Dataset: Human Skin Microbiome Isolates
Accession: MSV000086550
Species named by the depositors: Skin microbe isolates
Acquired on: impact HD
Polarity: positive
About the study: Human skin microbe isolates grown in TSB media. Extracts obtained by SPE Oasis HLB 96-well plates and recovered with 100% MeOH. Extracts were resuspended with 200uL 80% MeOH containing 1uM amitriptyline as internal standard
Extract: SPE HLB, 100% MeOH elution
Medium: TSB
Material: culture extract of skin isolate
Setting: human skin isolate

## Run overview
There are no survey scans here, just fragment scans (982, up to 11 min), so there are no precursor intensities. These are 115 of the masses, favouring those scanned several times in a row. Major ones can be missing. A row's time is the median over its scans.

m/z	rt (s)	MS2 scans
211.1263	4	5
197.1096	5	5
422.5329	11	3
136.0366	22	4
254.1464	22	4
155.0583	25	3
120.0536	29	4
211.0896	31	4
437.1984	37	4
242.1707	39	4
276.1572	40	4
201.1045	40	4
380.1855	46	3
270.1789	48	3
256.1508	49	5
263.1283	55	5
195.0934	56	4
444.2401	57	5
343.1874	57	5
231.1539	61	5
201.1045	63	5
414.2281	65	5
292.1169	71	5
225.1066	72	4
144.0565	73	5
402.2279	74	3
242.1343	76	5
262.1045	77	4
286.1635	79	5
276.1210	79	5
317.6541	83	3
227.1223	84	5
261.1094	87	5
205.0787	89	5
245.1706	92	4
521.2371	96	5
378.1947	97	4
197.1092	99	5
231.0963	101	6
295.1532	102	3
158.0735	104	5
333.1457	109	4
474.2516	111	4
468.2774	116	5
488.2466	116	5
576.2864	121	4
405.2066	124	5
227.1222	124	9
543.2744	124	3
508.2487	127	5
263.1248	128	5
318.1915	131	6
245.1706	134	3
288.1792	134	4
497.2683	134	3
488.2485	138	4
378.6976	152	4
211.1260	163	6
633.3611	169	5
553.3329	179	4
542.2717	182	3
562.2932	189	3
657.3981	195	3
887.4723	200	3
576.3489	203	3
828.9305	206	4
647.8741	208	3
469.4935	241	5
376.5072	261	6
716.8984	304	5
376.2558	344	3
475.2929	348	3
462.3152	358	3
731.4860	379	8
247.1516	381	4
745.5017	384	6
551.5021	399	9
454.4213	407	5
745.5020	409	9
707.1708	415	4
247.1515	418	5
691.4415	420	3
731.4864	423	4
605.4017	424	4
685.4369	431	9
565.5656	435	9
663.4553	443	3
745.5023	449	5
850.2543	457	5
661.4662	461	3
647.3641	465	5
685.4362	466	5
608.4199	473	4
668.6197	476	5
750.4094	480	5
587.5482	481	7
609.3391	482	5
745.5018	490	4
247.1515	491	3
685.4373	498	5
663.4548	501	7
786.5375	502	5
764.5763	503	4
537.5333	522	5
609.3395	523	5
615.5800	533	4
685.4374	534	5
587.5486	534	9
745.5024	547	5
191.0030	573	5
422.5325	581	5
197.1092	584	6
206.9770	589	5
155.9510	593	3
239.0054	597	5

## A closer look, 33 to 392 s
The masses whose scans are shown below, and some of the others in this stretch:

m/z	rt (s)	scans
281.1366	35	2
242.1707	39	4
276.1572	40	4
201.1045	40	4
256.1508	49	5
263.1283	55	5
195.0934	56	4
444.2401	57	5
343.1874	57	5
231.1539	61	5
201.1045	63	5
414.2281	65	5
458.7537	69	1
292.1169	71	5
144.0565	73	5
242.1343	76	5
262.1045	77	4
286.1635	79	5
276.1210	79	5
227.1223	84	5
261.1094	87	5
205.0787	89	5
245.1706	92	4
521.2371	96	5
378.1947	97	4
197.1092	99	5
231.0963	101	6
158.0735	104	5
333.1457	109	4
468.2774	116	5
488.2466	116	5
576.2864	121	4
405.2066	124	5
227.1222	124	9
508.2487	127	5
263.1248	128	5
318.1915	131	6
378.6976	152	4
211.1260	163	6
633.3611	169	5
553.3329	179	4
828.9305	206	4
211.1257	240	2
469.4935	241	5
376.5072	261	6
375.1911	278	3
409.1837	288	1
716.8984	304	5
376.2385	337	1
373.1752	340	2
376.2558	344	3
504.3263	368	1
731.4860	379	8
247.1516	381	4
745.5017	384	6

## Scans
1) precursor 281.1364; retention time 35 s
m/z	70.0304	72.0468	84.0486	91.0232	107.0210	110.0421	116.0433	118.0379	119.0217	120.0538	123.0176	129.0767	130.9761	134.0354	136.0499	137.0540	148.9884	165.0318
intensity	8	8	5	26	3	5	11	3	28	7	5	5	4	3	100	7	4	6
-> Tentative composition C11H17N6O3+.
Fragment ions: 129.0767: C4H9N4O+; 136.0499: C6H6N3O+

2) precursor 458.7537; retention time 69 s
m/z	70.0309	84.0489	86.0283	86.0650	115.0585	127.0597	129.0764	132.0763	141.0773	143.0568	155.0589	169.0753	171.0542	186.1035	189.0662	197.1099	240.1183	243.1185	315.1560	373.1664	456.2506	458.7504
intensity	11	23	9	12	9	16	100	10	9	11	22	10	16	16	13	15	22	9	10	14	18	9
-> By mass alone: 141.0773 C5H9N4O+.

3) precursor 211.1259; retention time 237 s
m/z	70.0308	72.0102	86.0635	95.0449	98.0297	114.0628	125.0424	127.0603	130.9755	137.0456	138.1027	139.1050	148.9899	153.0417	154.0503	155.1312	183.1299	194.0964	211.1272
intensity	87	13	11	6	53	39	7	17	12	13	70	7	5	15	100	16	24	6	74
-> Mass differences fit CO to 183.1299.

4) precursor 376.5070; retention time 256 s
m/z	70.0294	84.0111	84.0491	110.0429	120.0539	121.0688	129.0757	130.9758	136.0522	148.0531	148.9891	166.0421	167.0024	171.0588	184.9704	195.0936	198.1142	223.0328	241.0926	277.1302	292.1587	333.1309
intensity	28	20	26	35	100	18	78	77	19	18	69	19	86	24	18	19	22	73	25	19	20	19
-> Likely inorganic or metal-containing ion. This scan alone may not settle the call.

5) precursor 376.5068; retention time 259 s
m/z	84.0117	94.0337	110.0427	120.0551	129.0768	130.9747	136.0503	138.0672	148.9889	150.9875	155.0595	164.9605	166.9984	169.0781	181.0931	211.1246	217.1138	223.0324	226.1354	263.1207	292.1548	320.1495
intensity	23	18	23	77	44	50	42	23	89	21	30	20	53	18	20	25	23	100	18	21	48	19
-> Likely inorganic or metal-containing ion. This scan alone may not settle the call.

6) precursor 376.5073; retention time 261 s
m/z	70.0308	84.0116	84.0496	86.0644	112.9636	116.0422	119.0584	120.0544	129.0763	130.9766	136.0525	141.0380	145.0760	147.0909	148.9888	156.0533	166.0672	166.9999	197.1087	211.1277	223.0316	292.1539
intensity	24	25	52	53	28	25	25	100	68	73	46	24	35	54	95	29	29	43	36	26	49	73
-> Likely inorganic or metal-containing ion. This scan alone may not settle the call.

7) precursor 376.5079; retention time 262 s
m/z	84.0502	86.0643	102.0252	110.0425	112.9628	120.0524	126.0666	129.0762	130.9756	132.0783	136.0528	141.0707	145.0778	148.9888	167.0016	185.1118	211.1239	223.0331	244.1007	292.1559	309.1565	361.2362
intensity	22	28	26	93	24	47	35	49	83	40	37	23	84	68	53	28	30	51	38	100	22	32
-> Likely inorganic or metal-containing ion. This scan alone may not settle the call.

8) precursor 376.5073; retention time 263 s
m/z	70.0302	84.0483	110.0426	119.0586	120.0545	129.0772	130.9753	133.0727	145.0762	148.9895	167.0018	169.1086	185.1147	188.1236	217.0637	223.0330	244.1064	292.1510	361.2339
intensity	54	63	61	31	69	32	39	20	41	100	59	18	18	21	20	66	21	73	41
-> Likely inorganic or metal-containing ion. This scan alone may not settle the call.

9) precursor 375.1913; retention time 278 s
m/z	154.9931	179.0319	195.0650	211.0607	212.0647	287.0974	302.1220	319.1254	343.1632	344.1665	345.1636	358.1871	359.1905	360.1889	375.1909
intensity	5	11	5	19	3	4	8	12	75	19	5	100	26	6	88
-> Tentative composition C20H27N2O5+. Another ion of the same compound would help confirm this.

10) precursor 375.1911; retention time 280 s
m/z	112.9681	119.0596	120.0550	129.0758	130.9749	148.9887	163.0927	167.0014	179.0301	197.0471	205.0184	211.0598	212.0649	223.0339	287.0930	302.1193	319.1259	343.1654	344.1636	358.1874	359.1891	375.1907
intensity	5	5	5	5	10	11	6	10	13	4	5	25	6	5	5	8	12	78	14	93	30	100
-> Tentative composition C20H27N2O5+. Another ion of the same compound would help confirm this.

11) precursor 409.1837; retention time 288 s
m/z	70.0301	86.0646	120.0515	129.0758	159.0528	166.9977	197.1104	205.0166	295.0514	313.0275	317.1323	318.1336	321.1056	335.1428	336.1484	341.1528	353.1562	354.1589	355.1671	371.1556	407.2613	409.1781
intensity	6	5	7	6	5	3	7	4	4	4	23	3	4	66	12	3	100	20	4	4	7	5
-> Tentative composition C19H30NaO8+. Some main peaks are unassigned, so the spectrum may be mixed.

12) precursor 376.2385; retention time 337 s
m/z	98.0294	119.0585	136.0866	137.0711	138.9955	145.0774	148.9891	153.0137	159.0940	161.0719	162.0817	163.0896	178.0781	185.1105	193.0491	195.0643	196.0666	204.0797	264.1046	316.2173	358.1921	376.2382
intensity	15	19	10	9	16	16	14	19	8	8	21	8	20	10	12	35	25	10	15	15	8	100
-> Mass differences fit C2H4O2 to 316.2173. By mass alone: 137.0711 C7H9N2O+, 136.0866 C7H10N3+.

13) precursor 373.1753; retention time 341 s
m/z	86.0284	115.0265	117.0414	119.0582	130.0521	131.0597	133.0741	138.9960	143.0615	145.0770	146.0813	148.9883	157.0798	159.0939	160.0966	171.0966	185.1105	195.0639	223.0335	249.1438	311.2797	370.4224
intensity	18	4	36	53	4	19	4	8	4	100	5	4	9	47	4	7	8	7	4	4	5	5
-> Tentative composition C20H25N2O5+. Another ion of the same compound would help confirm this.
Fragment ions: 131.0597: C8H7N2+; 145.0770: C9H9N2+

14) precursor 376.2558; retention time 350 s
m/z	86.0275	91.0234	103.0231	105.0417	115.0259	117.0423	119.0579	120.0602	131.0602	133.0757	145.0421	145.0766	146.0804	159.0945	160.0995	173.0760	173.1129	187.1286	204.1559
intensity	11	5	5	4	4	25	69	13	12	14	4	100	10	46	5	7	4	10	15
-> By mass alone: 133.0757 C8H9N2+, 131.0602 C8H7N2+.

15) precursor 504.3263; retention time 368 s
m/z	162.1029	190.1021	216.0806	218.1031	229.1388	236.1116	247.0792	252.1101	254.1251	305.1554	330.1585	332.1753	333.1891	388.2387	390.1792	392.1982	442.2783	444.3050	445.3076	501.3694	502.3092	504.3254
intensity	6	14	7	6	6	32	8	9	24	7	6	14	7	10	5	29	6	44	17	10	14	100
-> Mass differences fit C2H4O2 to 444.3050. By mass alone: 162.1029 C9H12N3+.

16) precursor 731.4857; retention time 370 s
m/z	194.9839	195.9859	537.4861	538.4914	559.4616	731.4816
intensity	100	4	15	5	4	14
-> Tentative composition C37H73NaO10P+.

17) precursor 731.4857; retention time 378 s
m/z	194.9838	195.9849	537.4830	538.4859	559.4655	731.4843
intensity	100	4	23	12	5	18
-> Tentative composition C37H73NaO10P+. Another ion of the same compound would help confirm this.

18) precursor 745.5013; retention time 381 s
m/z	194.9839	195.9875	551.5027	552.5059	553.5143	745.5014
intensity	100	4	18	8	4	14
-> Tentative composition C38H75NaO10P+.

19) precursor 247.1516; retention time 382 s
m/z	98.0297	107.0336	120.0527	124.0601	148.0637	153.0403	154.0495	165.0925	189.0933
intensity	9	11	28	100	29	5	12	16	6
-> Unassigned.

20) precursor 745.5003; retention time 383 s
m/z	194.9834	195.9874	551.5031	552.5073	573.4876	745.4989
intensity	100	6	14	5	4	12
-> Tentative composition C38H75NaO10P+.
Fragment ions: 551.5031: C35H67O4+; 745.4989: C38H75NaO10P+ precursor

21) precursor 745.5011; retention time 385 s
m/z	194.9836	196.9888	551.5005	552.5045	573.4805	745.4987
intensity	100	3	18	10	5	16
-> Tentative composition C38H75NaO10P+.
Fragment ions: 551.5005: C33H68NaO4+; 745.4987: C38H75NaO10P+ precursor

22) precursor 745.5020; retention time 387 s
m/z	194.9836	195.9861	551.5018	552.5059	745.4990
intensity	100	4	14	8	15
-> Tentative composition C38H75NaO10P+.

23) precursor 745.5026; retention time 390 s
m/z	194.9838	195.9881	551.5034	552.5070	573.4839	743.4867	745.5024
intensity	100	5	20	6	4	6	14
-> Tentative composition C38H75NaO10P+.
Fragment ions: 551.5034: C35H67O4+; 745.5024: C38H75NaO10P+ precursor

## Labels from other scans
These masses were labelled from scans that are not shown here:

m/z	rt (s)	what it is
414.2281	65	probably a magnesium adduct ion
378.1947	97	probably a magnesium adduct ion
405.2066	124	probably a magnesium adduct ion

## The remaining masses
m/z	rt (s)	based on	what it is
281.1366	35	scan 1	tentatively C11H17N6O3+
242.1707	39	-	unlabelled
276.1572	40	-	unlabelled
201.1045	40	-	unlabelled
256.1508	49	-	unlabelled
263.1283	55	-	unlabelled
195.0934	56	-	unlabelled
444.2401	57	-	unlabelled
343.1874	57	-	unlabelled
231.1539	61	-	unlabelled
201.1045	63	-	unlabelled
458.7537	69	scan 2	unlabelled
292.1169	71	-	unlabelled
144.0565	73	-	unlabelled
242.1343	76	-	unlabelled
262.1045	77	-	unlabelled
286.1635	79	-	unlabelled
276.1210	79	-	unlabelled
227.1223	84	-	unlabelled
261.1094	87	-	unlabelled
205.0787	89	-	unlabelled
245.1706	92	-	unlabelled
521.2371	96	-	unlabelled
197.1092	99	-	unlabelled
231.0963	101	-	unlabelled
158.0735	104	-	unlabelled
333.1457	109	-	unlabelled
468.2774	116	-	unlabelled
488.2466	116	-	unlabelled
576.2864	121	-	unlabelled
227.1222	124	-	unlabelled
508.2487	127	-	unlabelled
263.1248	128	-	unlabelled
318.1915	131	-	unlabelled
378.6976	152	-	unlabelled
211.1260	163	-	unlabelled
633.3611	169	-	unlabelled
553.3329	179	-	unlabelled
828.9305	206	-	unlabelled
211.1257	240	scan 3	unlabelled
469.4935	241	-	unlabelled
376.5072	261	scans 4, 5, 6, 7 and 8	probably an inorganic or metal-containing ion
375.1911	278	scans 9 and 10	tentatively C20H27N2O5+
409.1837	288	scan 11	tentatively C19H30NaO8+ (the spectrum may be mixed)
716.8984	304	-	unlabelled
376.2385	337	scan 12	unlabelled
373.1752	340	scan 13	tentatively C20H25N2O5+
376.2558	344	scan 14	unlabelled
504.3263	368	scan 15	unlabelled
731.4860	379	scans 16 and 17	tentatively C37H73NaO10P+
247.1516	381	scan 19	unlabelled
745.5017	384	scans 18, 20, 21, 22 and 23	tentatively C38H75NaO10P+